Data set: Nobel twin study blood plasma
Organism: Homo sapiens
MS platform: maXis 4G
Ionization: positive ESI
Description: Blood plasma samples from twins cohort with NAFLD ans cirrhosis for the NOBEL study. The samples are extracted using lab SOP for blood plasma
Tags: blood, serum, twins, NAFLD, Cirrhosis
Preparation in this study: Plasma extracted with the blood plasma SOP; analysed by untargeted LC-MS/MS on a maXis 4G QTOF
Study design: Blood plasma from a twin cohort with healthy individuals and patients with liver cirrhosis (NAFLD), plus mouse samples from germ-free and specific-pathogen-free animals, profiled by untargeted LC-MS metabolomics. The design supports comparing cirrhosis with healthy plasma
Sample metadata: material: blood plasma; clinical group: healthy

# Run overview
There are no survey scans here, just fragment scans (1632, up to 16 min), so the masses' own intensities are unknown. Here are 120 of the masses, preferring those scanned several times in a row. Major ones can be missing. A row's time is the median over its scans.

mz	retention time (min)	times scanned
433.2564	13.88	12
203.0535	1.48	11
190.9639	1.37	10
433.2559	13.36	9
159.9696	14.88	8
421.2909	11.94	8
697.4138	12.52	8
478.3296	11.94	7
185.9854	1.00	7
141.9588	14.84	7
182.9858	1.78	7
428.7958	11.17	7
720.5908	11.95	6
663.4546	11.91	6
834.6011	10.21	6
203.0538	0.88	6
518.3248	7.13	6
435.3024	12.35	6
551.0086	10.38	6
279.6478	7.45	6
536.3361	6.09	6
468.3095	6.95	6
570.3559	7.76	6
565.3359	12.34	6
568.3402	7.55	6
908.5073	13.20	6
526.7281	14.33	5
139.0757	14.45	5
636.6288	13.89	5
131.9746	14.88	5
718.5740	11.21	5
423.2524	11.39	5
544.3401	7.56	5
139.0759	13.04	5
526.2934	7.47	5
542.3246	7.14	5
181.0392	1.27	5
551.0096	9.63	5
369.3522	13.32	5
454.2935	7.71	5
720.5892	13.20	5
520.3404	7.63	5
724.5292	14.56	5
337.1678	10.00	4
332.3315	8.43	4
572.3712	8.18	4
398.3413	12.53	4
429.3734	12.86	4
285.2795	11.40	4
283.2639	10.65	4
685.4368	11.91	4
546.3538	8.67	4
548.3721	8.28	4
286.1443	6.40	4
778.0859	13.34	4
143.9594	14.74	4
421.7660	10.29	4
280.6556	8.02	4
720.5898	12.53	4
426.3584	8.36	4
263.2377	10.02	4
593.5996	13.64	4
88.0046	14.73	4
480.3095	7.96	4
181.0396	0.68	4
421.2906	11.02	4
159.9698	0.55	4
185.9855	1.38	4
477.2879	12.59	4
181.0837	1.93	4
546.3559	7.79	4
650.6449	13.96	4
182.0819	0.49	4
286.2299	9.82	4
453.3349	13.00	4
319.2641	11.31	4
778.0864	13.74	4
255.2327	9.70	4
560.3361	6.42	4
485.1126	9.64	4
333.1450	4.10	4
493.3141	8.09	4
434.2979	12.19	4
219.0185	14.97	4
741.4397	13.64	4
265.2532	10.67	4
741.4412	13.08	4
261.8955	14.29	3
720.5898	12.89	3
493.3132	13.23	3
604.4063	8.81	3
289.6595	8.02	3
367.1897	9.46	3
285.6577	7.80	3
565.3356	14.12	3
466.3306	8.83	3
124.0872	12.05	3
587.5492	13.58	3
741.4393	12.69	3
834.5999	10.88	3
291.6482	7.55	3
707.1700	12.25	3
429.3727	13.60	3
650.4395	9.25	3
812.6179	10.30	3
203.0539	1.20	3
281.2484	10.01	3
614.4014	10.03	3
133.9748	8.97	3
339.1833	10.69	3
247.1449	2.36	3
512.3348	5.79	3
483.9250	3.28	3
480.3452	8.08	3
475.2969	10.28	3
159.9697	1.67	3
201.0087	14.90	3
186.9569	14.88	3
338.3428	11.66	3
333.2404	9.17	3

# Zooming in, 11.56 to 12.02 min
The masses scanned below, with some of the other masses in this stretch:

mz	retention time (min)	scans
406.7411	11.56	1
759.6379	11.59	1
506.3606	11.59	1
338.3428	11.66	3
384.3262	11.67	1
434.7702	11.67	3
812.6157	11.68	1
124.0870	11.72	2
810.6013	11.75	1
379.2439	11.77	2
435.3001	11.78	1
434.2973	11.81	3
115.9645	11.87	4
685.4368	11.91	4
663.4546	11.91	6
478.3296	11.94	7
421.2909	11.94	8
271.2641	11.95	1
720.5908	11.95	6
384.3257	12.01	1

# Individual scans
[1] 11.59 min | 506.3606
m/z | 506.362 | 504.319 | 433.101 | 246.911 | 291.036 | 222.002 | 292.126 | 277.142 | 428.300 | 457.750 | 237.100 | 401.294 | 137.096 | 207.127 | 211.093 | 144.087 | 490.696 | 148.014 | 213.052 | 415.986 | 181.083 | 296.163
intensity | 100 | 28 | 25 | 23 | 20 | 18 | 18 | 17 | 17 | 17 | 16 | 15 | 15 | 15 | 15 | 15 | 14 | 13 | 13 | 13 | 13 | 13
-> Ion formula probably C26H53NO6P+.

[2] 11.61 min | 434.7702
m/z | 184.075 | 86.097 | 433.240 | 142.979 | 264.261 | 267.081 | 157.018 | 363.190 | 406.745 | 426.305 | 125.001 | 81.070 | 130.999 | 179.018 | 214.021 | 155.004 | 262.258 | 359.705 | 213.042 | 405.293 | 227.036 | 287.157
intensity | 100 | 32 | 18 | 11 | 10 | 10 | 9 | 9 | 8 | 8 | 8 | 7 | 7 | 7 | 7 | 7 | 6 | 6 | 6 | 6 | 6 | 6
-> Unassigned.

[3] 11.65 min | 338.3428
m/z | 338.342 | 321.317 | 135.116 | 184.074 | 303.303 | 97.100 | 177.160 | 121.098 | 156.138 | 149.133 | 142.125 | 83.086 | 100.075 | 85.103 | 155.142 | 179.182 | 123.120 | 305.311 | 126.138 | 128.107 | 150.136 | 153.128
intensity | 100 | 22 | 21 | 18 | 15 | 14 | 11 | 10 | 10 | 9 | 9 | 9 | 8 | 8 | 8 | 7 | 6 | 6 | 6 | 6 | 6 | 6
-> Neutral losses: NH3 to 321.317.

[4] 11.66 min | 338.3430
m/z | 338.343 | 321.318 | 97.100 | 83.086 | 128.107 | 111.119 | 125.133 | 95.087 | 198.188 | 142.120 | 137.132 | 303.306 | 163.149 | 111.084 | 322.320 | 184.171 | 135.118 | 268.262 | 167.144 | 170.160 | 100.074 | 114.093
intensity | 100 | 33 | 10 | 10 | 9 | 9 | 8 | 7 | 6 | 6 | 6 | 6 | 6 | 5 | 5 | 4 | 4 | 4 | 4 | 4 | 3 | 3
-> Ion formula probably C22H44NO+.

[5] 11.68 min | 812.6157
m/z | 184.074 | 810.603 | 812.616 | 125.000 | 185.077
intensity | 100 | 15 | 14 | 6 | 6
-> [M+H]+ of PC 38:3, C46H86NO8P (rule-based lipid annotation).
Assigned peaks: 125.000 C2H6O4P+; 184.074 C5H15NO4P+; 812.616 precursor

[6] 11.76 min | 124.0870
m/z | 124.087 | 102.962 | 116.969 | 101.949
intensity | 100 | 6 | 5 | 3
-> Ion formula probably C6H10N3+.

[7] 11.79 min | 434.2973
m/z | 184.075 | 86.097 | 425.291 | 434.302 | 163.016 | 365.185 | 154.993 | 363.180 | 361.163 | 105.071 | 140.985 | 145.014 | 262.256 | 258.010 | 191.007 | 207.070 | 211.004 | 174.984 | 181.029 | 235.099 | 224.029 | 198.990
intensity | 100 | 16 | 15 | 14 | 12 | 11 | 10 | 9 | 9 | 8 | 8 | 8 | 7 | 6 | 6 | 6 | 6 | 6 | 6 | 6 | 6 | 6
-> No confident match or formula.

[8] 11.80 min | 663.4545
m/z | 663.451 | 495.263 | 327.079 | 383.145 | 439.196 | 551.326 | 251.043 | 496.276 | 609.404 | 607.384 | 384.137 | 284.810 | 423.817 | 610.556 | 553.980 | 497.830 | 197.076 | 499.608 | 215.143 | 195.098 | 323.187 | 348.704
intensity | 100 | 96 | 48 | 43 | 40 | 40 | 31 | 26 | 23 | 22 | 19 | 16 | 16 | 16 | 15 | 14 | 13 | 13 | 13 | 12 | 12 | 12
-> Ion C42H64O4P+, likely [M+H]+ of C42H63O4P; structure open.

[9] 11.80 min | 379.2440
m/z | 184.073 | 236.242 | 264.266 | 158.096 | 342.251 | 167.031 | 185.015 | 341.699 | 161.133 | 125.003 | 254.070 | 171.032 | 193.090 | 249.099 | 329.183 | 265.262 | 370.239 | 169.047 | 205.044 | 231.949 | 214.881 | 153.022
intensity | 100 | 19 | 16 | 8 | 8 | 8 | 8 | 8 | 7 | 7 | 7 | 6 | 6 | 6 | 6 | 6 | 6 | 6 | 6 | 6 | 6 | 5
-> Not annotated.

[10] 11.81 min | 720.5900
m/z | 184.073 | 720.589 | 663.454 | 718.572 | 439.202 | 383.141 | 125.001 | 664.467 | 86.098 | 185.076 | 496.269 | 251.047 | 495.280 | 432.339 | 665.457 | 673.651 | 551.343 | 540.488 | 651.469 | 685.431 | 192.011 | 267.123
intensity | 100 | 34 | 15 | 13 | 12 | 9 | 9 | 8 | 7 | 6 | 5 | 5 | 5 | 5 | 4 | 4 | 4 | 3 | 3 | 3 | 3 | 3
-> ether phosphatidylcholine; PC O-32:0; C40H82NO7P; [M+H]+. Only the total of carbons and double bonds is known.
Assigned peaks: 184.073 C5H15NO4P+; 720.589 precursor

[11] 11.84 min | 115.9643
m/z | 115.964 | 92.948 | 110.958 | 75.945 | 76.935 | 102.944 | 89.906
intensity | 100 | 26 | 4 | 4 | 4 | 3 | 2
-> Likely inorganic or metal-containing ion. Estimated probability 0.80.

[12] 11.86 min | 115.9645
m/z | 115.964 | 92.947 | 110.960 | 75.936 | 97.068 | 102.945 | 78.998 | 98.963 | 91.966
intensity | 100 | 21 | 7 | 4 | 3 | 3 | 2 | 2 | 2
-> Likely inorganic or metal-containing ion. Estimated probability 0.80.

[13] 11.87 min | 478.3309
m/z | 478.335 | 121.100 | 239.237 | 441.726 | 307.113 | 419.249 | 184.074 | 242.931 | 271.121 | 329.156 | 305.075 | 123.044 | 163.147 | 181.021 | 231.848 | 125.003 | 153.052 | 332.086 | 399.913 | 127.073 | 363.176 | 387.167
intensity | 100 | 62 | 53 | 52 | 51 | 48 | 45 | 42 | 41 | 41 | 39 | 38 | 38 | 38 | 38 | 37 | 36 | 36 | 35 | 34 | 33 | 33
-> Ion formula probably C24H49NO6P+. A better scan would help confirm this.

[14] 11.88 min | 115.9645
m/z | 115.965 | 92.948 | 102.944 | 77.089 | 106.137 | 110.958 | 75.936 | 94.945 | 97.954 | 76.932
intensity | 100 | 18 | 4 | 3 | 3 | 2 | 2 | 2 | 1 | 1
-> Likely inorganic or metal-containing ion. Estimated probability 0.80.

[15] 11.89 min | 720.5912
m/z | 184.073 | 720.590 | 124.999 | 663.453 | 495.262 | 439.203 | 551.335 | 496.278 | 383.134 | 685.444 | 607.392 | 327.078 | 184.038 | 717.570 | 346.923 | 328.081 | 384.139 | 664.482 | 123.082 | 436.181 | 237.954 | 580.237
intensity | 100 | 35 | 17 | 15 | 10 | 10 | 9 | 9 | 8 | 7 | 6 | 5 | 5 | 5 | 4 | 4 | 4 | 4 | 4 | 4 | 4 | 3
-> ether phosphatidylcholine; PC O-32:0; C40H82NO7P; [M+H]+.
Assigned peaks: 124.999 C2H6O4P+; 184.038 C4H11NO5P+; 184.073 C5H15NO4P+; 720.590 precursor

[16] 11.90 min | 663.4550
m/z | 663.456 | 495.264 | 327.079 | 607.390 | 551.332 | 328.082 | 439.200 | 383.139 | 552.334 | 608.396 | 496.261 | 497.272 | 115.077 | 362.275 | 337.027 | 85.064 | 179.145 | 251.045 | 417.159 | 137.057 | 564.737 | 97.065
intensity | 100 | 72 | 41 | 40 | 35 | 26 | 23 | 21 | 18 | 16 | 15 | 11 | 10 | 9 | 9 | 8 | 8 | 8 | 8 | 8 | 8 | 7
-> Tentatively Tris(2,4-di-tert-butylphenyl)phosphate, CC(C)(C)c1ccc(OP(=O)(Oc2ccc(C(C)(C)C)cc2C(C)(C)C)Oc2ccc(C(C)(C)C)cc2C(C)(C)C)c(C(C)(C)C)c1 or a related isomer (C42H63O4P, [M+H]+).

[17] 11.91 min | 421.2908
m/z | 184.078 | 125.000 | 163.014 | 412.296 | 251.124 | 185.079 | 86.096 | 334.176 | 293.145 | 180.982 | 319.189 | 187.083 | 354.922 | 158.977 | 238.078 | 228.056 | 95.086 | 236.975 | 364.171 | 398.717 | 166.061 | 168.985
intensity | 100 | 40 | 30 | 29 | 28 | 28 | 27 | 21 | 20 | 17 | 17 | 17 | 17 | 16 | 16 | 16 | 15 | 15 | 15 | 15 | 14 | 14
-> Unassigned.

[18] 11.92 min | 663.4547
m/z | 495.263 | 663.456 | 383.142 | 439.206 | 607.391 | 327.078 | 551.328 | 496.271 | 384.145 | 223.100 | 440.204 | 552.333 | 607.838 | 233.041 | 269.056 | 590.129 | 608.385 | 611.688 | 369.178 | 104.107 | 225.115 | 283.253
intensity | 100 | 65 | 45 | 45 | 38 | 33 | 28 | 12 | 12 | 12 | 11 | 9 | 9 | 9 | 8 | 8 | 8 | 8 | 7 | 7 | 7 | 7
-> The ion is C42H64O4P+.

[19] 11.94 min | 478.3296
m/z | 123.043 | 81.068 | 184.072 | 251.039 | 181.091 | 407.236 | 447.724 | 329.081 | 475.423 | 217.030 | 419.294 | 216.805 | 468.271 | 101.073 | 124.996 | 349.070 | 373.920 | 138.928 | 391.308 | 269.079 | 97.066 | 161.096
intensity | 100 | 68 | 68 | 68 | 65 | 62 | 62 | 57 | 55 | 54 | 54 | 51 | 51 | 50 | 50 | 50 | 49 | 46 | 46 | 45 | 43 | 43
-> Ion formula probably C24H49NO6P+.

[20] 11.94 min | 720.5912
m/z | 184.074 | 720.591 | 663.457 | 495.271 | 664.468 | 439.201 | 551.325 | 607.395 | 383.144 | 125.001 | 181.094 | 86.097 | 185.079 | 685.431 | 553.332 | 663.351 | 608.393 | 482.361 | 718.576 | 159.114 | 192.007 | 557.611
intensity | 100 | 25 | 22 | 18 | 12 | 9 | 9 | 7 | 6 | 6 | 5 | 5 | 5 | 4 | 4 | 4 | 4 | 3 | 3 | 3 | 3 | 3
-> Probably PC O-32:0, C40H82NO7P, as [M+H]+. Estimated probability 0.74.
Assigned peaks: 86.097 C5H12N+; 184.074 C5H15NO4P+; 720.591 precursor

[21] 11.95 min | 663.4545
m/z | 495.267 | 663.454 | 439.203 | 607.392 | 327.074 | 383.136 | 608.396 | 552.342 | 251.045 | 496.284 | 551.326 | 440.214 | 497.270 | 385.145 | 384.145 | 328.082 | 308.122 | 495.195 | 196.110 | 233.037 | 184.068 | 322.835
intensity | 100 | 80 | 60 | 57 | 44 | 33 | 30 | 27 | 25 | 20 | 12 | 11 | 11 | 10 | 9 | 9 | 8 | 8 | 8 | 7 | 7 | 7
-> Ion C42H64O4P+, likely [M+H]+ of C42H63O4P; structure open. Estimated probability 0.77.
Candidates for C42H63O4P [M+H]+, with the chance of each: Tris(2,4-di-tert-butylphenyl)phosphate, CC(C)(C)c1ccc(OP(=O)(Oc2ccc(C(C)(C)C)cc2C(C)(C)C)Oc2ccc(C(C)(C)C)cc2C(C)(C)C)c(C(C)(C)C)c1 21%; CC(C)(C)c1cc(OP(=O)(Oc2ccc(C(C)(C)C)cc2C(C)(C)C)Oc2ccc(C(C)(C)C)cc2C(C)(C)C)cc(C(C)(C)C)c1 4%; something else 75%
Assigned peaks: 233.037 C12H10O3P+; 439.203 C26H32O4P+; 495.267 C30H40O4P+; 551.326 C34H48O4P+; 607.392 C38H56O4P+; 608.396 C38H57O4P+•; 663.454 precursor

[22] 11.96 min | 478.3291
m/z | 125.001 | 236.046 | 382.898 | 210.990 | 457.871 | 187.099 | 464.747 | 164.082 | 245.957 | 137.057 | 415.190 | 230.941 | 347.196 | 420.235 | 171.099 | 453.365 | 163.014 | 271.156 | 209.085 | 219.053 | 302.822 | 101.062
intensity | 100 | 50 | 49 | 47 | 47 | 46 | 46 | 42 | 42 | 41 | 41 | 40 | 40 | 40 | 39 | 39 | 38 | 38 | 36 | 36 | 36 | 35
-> Ion formula probably C24H49NO6P+. A better scan would help confirm this.

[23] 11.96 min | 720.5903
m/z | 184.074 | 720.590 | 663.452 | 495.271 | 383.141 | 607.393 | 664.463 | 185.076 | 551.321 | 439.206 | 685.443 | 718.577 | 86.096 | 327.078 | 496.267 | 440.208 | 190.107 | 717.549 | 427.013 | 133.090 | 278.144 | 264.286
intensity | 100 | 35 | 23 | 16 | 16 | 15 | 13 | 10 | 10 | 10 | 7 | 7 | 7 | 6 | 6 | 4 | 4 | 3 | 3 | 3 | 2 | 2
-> [M+H]+ of PC O-32:0, C40H82NO7P (rule-based lipid annotation).
Assigned peaks: 86.096 C5H12N+; 184.074 C5H15NO4P+; 720.590 precursor

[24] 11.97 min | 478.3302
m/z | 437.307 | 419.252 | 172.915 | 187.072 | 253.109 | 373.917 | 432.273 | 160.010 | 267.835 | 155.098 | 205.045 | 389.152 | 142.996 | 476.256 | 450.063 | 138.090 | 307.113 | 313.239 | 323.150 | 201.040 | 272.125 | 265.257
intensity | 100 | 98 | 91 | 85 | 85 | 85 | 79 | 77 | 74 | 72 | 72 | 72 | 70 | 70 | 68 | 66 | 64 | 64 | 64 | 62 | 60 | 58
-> Ion formula probably C24H49NO6P+. A better scan would help confirm this.

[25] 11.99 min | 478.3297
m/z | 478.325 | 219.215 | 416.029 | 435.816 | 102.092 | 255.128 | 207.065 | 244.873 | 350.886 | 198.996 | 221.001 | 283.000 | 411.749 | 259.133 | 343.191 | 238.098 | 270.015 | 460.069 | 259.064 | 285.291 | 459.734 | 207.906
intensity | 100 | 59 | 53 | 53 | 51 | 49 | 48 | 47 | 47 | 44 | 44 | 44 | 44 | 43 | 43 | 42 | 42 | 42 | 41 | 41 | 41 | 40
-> Ion formula probably C24H49NO6P+. A better scan would help confirm this.

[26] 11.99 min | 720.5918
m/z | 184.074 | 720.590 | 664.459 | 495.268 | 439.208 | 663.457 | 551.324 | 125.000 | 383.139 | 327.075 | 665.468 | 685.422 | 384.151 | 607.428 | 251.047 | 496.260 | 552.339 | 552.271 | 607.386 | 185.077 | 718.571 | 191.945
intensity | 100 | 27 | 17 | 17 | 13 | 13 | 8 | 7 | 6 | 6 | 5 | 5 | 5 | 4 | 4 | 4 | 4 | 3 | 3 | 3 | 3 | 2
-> Lipid: PC O-32:0 (C40H82NO7P, [M+H]+).
Assigned peaks: 125.000 C2H6O4P+; 184.074 C5H15NO4P+; 720.590 precursor

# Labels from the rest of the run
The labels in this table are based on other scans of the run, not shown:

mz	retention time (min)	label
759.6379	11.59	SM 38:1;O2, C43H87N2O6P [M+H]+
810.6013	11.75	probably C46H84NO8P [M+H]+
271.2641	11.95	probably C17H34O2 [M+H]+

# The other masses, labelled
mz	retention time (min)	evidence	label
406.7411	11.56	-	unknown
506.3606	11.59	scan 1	tentatively C26H53NO6P+
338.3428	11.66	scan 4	tentatively C22H44NO+
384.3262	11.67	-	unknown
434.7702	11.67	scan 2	unknown
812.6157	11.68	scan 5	PC 38:3, C46H86NO8P [M+H]+
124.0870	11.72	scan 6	tentatively C6H10N3+
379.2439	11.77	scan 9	unknown
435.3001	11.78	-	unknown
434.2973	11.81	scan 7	unknown
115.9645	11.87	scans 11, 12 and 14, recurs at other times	probably an inorganic or metal-containing ion (perhaps background, or a peak's tail)
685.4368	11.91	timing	probably [M+Na]+ of the molecule that gives 663.4546 (tentatively Tris(2,4-di-tert-butylphenyl)phosphate or an isomer), usually a lab contaminant
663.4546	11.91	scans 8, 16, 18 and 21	tentatively Tris(2,4-di-tert-butylphenyl)phosphate or an isomer, C42H63O4P [M+H]+, usually a lab contaminant
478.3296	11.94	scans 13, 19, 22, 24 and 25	tentatively C24H49NO6P+
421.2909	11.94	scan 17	unknown
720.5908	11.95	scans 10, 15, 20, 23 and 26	PC O-32:0, C40H82NO7P [M+H]+
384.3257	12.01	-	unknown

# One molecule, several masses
- At 11.91 min, 2 masses probably come from one molecule, tentatively Tris(2,4-di-tert-butylphenyl)phosphate or an isomer (C42H63O4P), usually a lab contaminant: 663.4546 [M+H]+ and 685.4368 [M+Na]+.